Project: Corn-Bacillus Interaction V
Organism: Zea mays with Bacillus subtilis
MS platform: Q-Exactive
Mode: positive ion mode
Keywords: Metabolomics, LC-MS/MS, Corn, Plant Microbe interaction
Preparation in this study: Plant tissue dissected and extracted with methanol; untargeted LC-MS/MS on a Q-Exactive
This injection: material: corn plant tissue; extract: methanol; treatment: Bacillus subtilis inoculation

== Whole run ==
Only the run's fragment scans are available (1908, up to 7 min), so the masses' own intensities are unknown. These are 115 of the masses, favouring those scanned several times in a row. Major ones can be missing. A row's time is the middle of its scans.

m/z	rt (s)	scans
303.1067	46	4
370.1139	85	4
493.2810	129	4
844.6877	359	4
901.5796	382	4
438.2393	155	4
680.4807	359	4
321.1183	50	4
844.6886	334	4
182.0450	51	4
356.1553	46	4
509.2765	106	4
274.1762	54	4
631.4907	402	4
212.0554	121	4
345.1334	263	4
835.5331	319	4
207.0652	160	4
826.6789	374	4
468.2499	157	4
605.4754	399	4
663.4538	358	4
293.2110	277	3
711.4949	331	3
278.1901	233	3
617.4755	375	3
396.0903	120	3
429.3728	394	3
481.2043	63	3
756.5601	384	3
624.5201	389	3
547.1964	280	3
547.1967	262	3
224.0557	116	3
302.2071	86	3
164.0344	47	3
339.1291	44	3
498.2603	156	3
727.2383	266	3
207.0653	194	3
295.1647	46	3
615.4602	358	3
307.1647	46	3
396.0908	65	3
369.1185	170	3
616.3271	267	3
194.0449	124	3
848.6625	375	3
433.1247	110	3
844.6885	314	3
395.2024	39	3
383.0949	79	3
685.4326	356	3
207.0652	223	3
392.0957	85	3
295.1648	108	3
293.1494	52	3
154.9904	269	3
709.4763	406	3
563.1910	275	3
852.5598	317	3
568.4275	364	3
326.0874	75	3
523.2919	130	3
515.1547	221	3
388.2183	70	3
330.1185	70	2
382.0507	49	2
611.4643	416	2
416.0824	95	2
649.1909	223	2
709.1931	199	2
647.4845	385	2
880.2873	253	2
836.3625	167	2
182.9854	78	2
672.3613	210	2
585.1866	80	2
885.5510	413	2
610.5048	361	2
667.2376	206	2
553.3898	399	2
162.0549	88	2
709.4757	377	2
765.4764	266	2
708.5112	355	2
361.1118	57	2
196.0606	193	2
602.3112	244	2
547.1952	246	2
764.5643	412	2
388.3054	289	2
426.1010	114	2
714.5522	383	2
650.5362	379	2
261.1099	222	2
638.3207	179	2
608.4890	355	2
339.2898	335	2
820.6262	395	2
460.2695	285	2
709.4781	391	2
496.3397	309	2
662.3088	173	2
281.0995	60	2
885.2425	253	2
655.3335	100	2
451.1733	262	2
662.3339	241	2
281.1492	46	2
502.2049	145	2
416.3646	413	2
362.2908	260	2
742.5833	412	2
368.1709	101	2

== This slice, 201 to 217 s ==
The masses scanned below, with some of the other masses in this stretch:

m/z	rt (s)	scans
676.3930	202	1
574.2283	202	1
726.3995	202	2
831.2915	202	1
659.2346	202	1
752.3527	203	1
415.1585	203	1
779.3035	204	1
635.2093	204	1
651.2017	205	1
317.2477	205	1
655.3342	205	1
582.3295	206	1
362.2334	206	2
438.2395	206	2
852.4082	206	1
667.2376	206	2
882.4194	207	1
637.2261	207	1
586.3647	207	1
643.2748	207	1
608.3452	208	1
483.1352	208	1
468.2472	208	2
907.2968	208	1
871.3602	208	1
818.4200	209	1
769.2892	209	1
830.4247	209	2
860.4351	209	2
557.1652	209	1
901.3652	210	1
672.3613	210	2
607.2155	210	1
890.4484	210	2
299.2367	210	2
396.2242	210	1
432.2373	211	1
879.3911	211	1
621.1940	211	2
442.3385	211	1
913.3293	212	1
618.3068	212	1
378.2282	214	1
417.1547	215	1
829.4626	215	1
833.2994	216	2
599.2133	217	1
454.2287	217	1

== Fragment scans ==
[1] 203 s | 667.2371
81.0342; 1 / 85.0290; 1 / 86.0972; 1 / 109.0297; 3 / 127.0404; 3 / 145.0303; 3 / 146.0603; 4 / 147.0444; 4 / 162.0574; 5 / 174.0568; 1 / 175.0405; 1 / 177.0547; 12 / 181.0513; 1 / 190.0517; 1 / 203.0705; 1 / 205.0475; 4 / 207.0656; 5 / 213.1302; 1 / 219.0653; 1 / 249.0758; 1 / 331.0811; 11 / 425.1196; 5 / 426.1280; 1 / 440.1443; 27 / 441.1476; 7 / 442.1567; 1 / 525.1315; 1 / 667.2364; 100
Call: Tentatively COc1cc(C(O)C(CO)Oc2c(OC)cc(C3OCC4C(c5cc(OC)c(O)c(OC)c5)OCC34)cc2OC)cc(OC)c1O or a related isomer (C33H40O13, [M+Na]+).
Peak assignments: 667.2364 C33H40NaO13+ (precursor); 425.1196 C21H22NaO8+; 331.0811 C17H15O7+; 207.0656 C11H11O4+; 205.0475 C9H10NaO4+; 203.0705 C12H11O3+; 177.0547 C10H9O3+; 147.0444 C9H7O2+
Chance of each structure for C33H40O13 [M+Na]+: COc1cc(C(O)C(CO)Oc2c(OC)cc(C3OCC4C(c5cc(OC)c(O)c(OC)c5)OCC34)cc2OC)cc(OC)c1O, p=0.11; COc1cc(C2OCC3C(c4cc(OC)c(OC(CO)C(O)c5ccc(OC)c(O)c5OC)c(OC)c4)OCC23)cc(OC)c1O, p=0.03; not listed, p=0.86

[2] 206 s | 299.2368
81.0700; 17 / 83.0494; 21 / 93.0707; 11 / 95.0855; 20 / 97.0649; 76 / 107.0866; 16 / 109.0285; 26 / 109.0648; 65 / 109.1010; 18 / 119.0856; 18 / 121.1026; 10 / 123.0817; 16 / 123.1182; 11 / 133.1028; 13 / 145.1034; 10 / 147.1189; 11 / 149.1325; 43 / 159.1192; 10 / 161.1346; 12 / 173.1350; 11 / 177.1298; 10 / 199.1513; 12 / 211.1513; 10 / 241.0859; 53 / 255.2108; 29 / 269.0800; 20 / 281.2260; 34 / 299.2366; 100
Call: Ion formula C21H31O+; adduct and structure open.
Peak assignments: 299.2366 C21H31O+ (precursor); 281.2260 C21H29+; 255.2108 C19H27+; 149.1325 C11H17+; 119.0856 C9H11+; 109.1010 C8H13+; 109.0648 C7H9O+; 97.0649 C6H9O+; 95.0855 C7H11+; 93.0707 C7H9+; 83.0494 C5H7O+; 81.0700 C6H9+
Chance of each structure: CC=C1CCC2C3CCC4=CC(=O)CCC4(C)C3CCC12C as [M+H]+, p=0.09; CC=C1CCC2C3CCC4=CC(=O)CCC4(C)C3CC(C)C12 as [M+H]+, p=0.04; Calusterone, CC1CC2=CC(=O)CCC2(C)C2CCC3(C)C(CCC3(C)O)C12 as [M+H-H2O]+, p=0.03; not listed, p=0.84

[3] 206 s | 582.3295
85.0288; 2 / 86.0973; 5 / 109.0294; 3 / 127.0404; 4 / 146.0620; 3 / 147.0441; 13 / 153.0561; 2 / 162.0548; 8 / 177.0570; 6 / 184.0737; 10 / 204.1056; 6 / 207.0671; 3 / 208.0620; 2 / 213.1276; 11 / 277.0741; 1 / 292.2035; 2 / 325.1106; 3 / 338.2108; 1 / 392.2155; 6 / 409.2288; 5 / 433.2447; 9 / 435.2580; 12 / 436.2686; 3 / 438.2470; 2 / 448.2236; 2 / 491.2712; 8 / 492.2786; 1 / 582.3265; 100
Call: By mass alone: 86.0973 C5H12N+, 85.0288 C4H5O2+.

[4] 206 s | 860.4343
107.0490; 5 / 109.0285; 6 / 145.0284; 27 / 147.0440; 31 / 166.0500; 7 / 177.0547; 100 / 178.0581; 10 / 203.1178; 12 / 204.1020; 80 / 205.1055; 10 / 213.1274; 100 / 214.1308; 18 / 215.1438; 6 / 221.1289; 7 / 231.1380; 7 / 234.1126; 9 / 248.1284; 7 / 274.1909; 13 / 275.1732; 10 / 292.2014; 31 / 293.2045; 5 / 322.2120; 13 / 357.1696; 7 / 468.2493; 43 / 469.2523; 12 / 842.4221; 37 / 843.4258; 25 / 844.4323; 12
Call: Neutral losses: H2O to 842.4221. By mass alone: 109.0285 C6H5O2+.

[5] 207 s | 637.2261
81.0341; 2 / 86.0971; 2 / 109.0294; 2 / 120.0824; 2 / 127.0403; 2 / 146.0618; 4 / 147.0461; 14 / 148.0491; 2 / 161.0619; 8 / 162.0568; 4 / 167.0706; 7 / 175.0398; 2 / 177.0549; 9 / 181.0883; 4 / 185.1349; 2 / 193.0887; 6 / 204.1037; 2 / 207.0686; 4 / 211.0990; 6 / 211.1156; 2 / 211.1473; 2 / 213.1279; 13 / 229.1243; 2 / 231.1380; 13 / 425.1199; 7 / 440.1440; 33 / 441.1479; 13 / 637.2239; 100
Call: Tentatively buddlenol C, COc1cc(C(O)C(CO)Oc2c(OC)cc(C3OCC4C(c5cc(OC)c(O)c(OC)c5)OCC34)cc2OC)ccc1O or a related isomer (C32H38O12, [M+Na]+). A better scan would help confirm this.
Peak assignments: 637.2239 C32H38NaO12+ (precursor); 440.1440 C22H25NaO8+•; 425.1199 C21H22NaO8+; 231.1380 C15H19O2+; 213.1279 C15H17O+; 211.1473 C16H19+; 177.0549 C10H9O3+; 175.0398 C10H7O3+; 167.0706 C9H11O3+; 81.0341 C5H5O+
Chance of each structure for C32H38O12 [M+Na]+: buddlenol C, COc1cc(C(O)C(CO)Oc2c(OC)cc(C3OCC4C(c5cc(OC)c(O)c(OC)c5)OCC34)cc2OC)ccc1O, p=0.36; COc1cc(C(O)C(OC)Oc2c(OC)cc(C3OCC4C(c5cc(OC)c(O)c(OC)c5)OCC34)cc2OC)ccc1O, p=0.03; COc1cc(C(O)C(CO)Oc2c(OC)cc(C3OC(c4cc(OC)c(O)c(OC)c4)C4COCC34)cc2OC)ccc1O, p=0.03; COc1cc(C2OCC3C(c4cc(OC)c(OC(CO)C(O)c5cccc(O)c5OC)c(OC)c4)OCC23)cc(OC)c1O, p=0.03; COc1ccc(C(O)C(CO)Oc2c(OC)cc(C3OCC4C(c5cc(OC)c(O)c(OC)c5)OCC34)cc2OC)cc1O, p=0.03; not listed, p=0.52

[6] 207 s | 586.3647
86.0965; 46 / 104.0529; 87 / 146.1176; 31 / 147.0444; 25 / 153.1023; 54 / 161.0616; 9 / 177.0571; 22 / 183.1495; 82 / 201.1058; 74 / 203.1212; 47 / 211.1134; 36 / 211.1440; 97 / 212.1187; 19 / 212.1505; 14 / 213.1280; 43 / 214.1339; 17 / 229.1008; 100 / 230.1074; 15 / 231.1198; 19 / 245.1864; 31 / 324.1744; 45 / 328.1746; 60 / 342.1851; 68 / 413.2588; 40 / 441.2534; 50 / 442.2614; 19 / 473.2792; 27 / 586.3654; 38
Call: C28H52N5O6S+; most likely C28H51N5O6S as [M+H]+. No structure assigned.
Peak assignments: 586.3654 C28H52N5O6S+ (precursor); 473.2792 C22H41N4O5S+; 442.2614 C23H40NO5S+; 441.2534 C21H37N4O4S+; 413.2588 C20H37N4O3S+; 342.1851 C16H28N3O3S+; 328.1746 C16H26NO6+; 324.1744 C16H26N3O2S+; 245.1864 C12H25N2O3+; 231.1198 C15H19S+; 230.1074 C8H16N5OS+; 213.1280 C15H17O+; 212.1505 C9H18N5O+; 211.1440 C11H19N2O2+; 211.1134 C10H17N3S+•; 203.1212 C9H19N2OS+; 201.1058 C9H17N2OS+; 183.1495 C10H19N2O+; 153.1023 C8H13N2O+; 147.0444 C9H7O2+; 146.1176 C7H16NO2+; 104.0529 C4H10NS+; 86.0965 C5H12N+

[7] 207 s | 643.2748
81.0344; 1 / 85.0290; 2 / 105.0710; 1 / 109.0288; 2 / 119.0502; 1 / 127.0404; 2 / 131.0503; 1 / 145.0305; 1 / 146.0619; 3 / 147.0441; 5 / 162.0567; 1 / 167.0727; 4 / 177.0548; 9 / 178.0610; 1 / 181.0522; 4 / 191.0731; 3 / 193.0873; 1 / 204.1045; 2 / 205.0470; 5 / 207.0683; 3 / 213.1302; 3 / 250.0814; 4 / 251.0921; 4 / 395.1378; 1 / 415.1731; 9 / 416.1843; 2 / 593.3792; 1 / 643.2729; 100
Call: By mass alone: 109.0288 C6H5O2+, 85.0290 C4H5O2+, 81.0344 C5H5O+.

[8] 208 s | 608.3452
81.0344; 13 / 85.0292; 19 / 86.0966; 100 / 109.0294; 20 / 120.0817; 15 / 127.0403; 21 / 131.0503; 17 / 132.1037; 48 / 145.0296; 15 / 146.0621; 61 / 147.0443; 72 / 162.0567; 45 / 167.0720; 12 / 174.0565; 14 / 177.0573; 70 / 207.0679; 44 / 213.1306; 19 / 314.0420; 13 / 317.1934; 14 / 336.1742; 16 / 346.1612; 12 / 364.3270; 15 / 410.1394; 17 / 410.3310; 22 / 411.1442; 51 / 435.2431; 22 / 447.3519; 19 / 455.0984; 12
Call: Appears at about the same time as scan 6, and the two masses fit one molecule, C28H51N5O6S, as [M+H]+ there and [M+Na]+ here. The ion is then C28H51N5NaO6S+.
Peak assignments: 411.1442 C16H26N3NaO6S+•; 364.3270 C17H42N5O3+; 336.1742 C17H26N3O2S+; 213.1306 C12H21OS+; 174.0565 C5H13NNaO2S+; 147.0443 C9H7O2+; 145.0296 C4H10NaO2S+; 120.0817 C8H10N+; 109.0294 C6H5O2+; 86.0966 C5H12N+; 85.0292 C4H5O2+; 81.0344 C5H5O+

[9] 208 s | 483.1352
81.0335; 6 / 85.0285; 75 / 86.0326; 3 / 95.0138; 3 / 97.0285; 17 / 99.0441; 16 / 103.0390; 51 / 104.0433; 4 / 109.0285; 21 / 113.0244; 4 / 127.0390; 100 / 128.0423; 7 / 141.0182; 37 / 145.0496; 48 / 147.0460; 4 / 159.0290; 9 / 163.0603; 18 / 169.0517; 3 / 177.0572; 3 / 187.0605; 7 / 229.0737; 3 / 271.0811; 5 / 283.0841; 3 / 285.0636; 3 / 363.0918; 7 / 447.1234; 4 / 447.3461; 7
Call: Ion formula probably C18H27O15+.
Peak assignments: 363.0918 C14H19O11+; 271.0811 C12H15O7+; 187.0605 C8H11O5+; 163.0603 C6H11O5+; 159.0290 C6H7O5+; 145.0496 C6H9O4+; 141.0182 C6H5O4+; 127.0390 C6H7O3+; 109.0285 C6H5O2+; 103.0390 C4H7O3+; 99.0441 C5H7O2+; 97.0285 C5H5O2+; 85.0285 C4H5O2+; 81.0335 C5H5O+

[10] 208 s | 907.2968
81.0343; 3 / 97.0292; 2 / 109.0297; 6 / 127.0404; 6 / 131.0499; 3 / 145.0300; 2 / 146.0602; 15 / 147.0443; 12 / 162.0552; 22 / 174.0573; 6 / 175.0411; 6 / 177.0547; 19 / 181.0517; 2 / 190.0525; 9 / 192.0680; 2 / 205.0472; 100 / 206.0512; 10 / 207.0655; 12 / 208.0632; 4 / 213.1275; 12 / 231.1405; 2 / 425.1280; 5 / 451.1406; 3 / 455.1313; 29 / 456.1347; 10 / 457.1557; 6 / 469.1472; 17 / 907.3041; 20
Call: Ion formula probably C44H52NaO19+.
Peak assignments: 907.3041 C44H52NaO19+ (precursor); 213.1275 C15H17O+; 207.0655 C11H11O4+; 205.0472 C9H10NaO4+; 177.0547 C10H9O3+; 147.0443 C9H7O2+

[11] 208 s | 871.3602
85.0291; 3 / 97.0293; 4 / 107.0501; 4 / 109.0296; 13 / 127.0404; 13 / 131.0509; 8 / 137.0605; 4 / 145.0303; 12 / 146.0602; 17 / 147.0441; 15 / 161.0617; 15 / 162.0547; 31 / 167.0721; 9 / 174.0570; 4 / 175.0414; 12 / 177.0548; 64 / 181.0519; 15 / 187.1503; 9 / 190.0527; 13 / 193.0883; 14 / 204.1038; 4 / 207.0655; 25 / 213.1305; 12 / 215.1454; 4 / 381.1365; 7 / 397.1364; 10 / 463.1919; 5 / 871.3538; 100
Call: By mass alone: 137.0605 C8H9O2+, 97.0293 C5H5O2+, 85.0291 C4H5O2+.

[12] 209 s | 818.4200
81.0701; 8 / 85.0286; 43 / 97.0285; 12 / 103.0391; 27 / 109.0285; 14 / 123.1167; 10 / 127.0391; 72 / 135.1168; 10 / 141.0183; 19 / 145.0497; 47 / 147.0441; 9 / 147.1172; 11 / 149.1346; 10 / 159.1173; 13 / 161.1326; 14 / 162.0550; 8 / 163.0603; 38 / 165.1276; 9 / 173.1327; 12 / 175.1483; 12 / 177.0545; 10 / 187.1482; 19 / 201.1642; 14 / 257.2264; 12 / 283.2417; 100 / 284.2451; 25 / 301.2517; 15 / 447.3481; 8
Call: By mass alone: 173.1327 C13H17+, 165.1276 C11H17O+, 161.1326 C12H17+, 159.1173 C12H15+, 147.1172 C11H15+, 135.1168 C10H15+, 127.0391 C6H7O3+, 123.1167 C9H15+, 109.0285 C6H5O2+, 103.0391 C4H7O3+, 97.0285 C5H5O2+, 85.0286 C4H5O2+, 81.0701 C6H9+.

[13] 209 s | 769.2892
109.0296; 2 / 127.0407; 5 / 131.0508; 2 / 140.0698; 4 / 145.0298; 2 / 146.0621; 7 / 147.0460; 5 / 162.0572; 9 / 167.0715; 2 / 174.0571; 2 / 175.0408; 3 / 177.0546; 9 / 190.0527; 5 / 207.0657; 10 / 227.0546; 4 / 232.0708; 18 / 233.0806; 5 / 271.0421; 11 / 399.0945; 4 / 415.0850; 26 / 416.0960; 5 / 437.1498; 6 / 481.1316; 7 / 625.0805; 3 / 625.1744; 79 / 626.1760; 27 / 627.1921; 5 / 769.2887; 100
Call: Ion formula probably C34H50NaO18+.
Peak assignments: 769.2887 C34H50NaO18+ (precursor); 625.1744 C26H34NaO16+; 437.1498 C14H29O15+; 399.0945 C17H19O11+; 271.0421 C9H12NaO8+; 233.0806 C13H13O4+; 232.0708 C11H13NaO4+•; 227.0546 C10H11O6+; 207.0657 C11H11O4+; 177.0546 C10H9O3+

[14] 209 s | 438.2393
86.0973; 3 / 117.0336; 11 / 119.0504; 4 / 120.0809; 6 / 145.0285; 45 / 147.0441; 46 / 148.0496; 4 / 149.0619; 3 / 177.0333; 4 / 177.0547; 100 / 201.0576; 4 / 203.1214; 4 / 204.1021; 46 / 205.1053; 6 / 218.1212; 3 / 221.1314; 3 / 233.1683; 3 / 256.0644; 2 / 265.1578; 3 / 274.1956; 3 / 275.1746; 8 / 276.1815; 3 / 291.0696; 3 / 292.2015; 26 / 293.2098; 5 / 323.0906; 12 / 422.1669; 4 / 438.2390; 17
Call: Tentatively Dicoumaroyl Spermidine, O=C(C=Cc1ccc(O)cc1)NCCCCNCCCNC(=O)C=Cc1ccc(O)cc1 (C25H31N3O4, [M+H]+).
Peak assignments: 438.2390 C25H32N3O4+ (precursor); 292.2015 C16H26N3O2+; 275.1746 C16H23N2O2+; 204.1021 C12H14NO2+; 177.0547 C10H9O3+; 147.0441 C9H7O2+; 145.0285 C9H5O2+; 120.0809 C8H10N+; 117.0336 C8H5O+
Chance of each structure for C25H31N3O4 [M+H]+: Dicoumaroyl Spermidine, O=C(C=Cc1ccc(O)cc1)NCCCCNCCCNC(=O)C=Cc1ccc(O)cc1, p=0.55; NCCCNCCCCN(C(=O)C=Cc1ccc(O)cc1)C(=O)C=Cc1ccc(O)cc1, p=0.04; not listed, p=0.41

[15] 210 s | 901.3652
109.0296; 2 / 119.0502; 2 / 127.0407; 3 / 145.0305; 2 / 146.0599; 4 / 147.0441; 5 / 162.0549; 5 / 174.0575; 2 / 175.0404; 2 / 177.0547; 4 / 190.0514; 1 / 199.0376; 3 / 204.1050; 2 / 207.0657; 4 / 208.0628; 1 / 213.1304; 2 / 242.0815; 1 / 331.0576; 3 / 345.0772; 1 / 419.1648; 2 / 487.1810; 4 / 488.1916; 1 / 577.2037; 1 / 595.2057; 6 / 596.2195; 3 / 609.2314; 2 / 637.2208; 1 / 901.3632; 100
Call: Ion formula probably C48H54N4NaO12+. This ion alone may not settle the call.
Peak assignments: 901.3632 C48H54N4NaO12+ (precursor); 242.0815 C14H12NO3+; 208.0628 C13H8N2O+•; 177.0547 C10H9O3+; 162.0549 C9H8NO2+; 147.0441 C9H7O2+; 146.0599 C9H8NO+; 127.0407 C9H5N+•

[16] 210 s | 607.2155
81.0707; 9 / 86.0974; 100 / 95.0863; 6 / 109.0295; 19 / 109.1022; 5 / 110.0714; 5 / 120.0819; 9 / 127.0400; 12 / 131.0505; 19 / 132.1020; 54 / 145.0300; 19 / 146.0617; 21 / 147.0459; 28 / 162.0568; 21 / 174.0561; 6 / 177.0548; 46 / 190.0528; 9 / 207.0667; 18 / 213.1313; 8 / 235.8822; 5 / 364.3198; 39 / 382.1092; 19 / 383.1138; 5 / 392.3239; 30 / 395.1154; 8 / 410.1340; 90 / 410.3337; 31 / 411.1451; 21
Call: By mass alone: 132.1020 C6H14NO2+, 95.0863 C7H11+, 81.0707 C6H9+.

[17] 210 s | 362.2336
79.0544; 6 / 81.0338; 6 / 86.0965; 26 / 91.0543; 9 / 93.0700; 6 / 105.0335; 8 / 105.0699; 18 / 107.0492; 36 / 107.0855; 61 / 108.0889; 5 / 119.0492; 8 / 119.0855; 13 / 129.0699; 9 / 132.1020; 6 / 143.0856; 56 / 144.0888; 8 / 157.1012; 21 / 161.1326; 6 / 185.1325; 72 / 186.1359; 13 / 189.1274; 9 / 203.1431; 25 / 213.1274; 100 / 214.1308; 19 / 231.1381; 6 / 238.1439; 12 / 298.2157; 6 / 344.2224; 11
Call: Ion formula C21H32NO4+; adduct and structure open.
Peak assignments: 344.2224 C21H30NO3+; 298.2157 C20H28NO+; 238.1439 C13H20NO3+; 231.1381 C15H19O2+; 213.1274 C15H17O+; 203.1431 C14H19O+; 189.1274 C13H17O+; 185.1325 C14H17+; 161.1326 C12H17+; 157.1012 C12H13+; 143.0856 C11H11+; 132.1020 C6H14NO2+; 129.0699 C10H9+; 119.0855 C9H11+; 119.0492 C8H7O+; 107.0855 C8H11+; 107.0492 C7H7O+; 105.0699 C8H9+; 105.0335 C7H5O+; 93.0700 C7H9+; 91.0543 C7H7+; 86.0965 C5H12N+; 81.0338 C5H5O+; 79.0544 C6H7+

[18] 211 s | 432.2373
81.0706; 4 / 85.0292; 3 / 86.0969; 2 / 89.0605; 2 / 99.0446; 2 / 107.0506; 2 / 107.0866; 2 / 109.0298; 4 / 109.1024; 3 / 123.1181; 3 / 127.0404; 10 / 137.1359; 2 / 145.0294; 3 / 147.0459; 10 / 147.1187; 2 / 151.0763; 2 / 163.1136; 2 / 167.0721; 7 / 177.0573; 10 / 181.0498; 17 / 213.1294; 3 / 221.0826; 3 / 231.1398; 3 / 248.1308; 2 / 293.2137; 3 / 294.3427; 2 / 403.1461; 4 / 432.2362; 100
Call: Ion formula probably C24H34NO6+. A better scan would help confirm this.
Peak assignments: 432.2362 C24H34NO6+ (precursor); 293.2137 C21H27N+•; 221.0826 C15H11NO+•; 181.0498 C9H9O4+; 177.0573 C13H7N+•; 167.0721 C12H9N+•; 151.0763 C9H11O2+; 145.0294 C9H5O2+; 99.0446 C5H7O2+; 86.0969 C5H12N+; 85.0292 C4H5O2+; 81.0706 C6H9+

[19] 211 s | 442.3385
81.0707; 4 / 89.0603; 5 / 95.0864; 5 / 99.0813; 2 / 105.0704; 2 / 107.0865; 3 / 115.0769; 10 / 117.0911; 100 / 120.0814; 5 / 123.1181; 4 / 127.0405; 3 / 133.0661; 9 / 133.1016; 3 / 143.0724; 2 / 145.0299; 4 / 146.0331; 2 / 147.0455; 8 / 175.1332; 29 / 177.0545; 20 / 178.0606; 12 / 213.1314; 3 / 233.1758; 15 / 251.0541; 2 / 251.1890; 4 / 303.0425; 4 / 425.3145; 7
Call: Likely PPG (7), CC(O)COC(C)COC(C)COC(C)COC(C)COC(C)COC(C)CO (C21H44O8, [M+NH4]+). Likely class: Organooxygen compounds.
Peak assignments: 233.1758 C12H25O4+; 175.1332 C9H19O3+; 117.0911 C6H13O2+; 95.0864 C7H11+; 89.0603 C4H9O2+
Chance of each structure for C21H44O8 [M+NH4]+: PPG (7), CC(O)COC(C)COC(C)COC(C)COC(C)COC(C)COC(C)CO, p=0.72; CC(O)COCC(C)OCC(C)OCC(C)OCC(C)OCC(C)OCC(C)O, p=0.04; not listed, p=0.24

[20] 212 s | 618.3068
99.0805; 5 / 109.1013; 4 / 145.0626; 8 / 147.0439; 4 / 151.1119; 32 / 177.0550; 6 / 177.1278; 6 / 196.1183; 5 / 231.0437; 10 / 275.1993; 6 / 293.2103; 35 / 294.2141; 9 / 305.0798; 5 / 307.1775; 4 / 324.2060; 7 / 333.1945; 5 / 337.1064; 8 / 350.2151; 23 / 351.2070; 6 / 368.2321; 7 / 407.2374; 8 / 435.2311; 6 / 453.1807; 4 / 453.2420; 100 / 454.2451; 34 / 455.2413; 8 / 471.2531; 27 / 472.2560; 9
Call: Ion formula probably C28H48N3O10S+.
Peak assignments: 471.2531 C23H39N2O6S+; 453.1807 C19H33O10S+; 435.2311 C23H35N2O4S+; 350.2151 C20H32NO2S+; 333.1945 C22H25N2O+; 324.2060 C20H26N3O+; 293.2103 C18H29O3+; 196.1183 C7H18NO5+; 177.1278 C12H17O+; 177.0550 C10H9O3+; 151.1119 C10H15O+; 147.0439 C9H7O2+; 109.1013 C8H13+; 99.0805 C6H11O+
Chance of each structure for C28H47N3O10S [M+H]+: CCCCCC(O)C(C=CC(=O)CCCCCCCC(=O)O)SCC(NC(=O)CCC(N)C(=O)O)C(=O)NCC(=O)O (in silico), p=0.13; not listed, p=0.87

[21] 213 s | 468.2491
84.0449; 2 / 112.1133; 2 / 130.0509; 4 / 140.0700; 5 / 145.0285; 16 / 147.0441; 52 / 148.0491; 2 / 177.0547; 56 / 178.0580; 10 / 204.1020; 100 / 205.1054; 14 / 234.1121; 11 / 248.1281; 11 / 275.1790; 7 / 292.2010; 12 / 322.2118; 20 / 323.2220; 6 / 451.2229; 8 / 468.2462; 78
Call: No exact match. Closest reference: Caffeoyl,feruloyl-spermidine, COc1cc(C=CC(=O)NCCCCNCCCNC(=O)C=Cc2ccc(O)c(O)c2)ccc1O ([M+H]+ 484.2442), shifted by -15.9949 (-O). Ion C26H34N3O5+, neutral C26H33N3O5. Reads as one oxygen fewer (a deoxy form). The scaffold is a hypothesis.
Peak assignments: 468.2462 C26H34N3O5+ (precursor); 322.2118 C17H28N3O3+; 292.2010 C16H26N3O2+; 275.1790 C21H23+; 248.1281 C14H18NO3+; 204.1020 C12H14NO2+; 177.0547 C10H9O3+; 147.0441 C9H7O2+

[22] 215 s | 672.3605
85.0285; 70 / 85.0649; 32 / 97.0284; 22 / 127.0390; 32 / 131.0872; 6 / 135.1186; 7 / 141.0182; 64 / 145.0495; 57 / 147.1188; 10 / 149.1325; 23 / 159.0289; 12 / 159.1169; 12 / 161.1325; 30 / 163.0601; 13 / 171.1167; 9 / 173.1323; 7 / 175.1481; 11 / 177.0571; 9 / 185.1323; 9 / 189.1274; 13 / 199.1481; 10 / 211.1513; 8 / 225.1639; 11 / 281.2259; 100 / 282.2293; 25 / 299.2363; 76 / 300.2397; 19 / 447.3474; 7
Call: C33H54NO13+; most likely C33H50O13 as [M+NH4]+. No structure assigned.
Peak assignments: 447.3474 C28H47O4+; 299.2363 C21H31O+; 281.2259 C21H29+; 225.1639 C17H21+; 199.1481 C15H19+; 189.1274 C13H17O+; 185.1323 C14H17+; 175.1481 C13H19+; 173.1323 C13H17+; 171.1167 C13H15+; 163.0601 C6H11O5+; 161.1325 C12H17+; 159.1169 C12H15+; 159.0289 C6H7O5+; 149.1325 C11H17+; 145.0495 C6H9O4+; 141.0182 C6H5O4+; 127.0390 C6H7O3+; 97.0284 C5H5O2+; 85.0649 C5H9O+; 85.0285 C4H5O2+

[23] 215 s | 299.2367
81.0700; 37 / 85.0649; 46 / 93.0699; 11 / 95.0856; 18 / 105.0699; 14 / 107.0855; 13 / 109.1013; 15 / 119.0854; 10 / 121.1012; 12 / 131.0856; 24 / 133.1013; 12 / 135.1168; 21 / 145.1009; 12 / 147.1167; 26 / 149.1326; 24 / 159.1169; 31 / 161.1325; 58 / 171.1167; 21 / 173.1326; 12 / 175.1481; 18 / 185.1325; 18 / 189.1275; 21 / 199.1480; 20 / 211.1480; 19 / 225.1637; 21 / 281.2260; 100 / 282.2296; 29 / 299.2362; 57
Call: Ion formula C21H31O+; adduct and structure open. Likely class: Steroids and steroid derivatives.
Peak assignments: 299.2362 C21H31O+ (precursor); 281.2260 C21H29+; 225.1637 C17H21+; 211.1480 C16H19+; 199.1480 C15H19+; 189.1275 C13H17O+; 185.1325 C14H17+; 175.1481 C13H19+; 173.1326 C13H17+; 171.1167 C13H15+; 161.1325 C12H17+; 159.1169 C12H15+; 149.1326 C11H17+; 147.1167 C11H15+; 145.1009 C11H13+; 135.1168 C10H15+; 133.1013 C10H13+; 131.0856 C10H11+; 121.1012 C9H13+; 119.0854 C9H11+; 109.1013 C8H13+; 107.0855 C8H11+; 105.0699 C8H9+; 95.0856 C7H11+; 93.0699 C7H9+; 85.0649 C5H9O+; 81.0700 C6H9+

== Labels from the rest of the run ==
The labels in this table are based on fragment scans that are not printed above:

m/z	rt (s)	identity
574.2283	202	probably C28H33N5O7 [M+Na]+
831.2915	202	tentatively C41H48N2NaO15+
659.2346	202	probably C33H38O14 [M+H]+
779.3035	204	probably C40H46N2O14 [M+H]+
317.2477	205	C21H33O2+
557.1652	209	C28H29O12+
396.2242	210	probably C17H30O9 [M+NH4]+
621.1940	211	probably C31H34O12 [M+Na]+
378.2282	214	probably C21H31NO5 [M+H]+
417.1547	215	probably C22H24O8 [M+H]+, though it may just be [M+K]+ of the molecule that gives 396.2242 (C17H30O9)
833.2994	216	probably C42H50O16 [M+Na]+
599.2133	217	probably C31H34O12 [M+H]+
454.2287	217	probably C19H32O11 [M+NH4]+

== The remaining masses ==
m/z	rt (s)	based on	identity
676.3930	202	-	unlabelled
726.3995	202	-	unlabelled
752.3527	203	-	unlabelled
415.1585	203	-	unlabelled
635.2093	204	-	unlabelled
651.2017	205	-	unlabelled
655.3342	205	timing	probably [M+H]+ of the molecule that gives 672.3613 (C33H50O13)
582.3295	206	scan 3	unlabelled
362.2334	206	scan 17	C21H32NO4+
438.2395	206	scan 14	tentatively Dicoumaroyl Spermidine, C25H31N3O4 [M+H]+
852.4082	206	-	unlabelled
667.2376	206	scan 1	tentatively COc1cc(C(O)C(CO)Oc2c(OC)cc(C3OCC4C(c5cc(OC)c(O)c(OC)c5)OCC34)cc2OC)cc(OC)c1O or an isomer, C33H40O13 [M+Na]+
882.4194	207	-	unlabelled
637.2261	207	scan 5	tentatively buddlenol C or an isomer, C32H38O12 [M+Na]+
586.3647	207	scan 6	probably C28H51N5O6S [M+H]+
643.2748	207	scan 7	unlabelled
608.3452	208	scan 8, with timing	probably [M+Na]+ of the molecule that gives 586.3647 (C28H51N5O6S)
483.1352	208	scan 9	tentatively C18H27O15+
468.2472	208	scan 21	probably C26H33N3O5 [M+H]+
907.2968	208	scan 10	tentatively C44H52NaO19+
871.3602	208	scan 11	unlabelled
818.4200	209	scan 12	unlabelled
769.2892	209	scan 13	tentatively C34H50NaO18+
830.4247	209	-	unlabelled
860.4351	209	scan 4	unlabelled
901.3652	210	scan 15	tentatively C48H54N4NaO12+
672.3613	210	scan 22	probably C33H50O13 [M+NH4]+
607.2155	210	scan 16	unlabelled
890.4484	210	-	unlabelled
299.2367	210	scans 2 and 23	C21H31O+
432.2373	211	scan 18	tentatively C24H34NO6+
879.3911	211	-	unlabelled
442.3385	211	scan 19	likely PPG (7), C21H44O8 [M+NH4]+, usually a lab contaminant
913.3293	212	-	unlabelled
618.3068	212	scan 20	tentatively C28H48N3O10S+
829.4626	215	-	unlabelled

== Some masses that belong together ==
- At 207 s, 2 masses probably come from one molecule, C28H51N5O6S: 586.3647 [M+H]+ and 608.3452 [M+Na]+.
- At 210 s, 2 masses probably come from one molecule, C33H50O13: 672.3613 [M+NH4]+ and 655.3342 [M+H]+.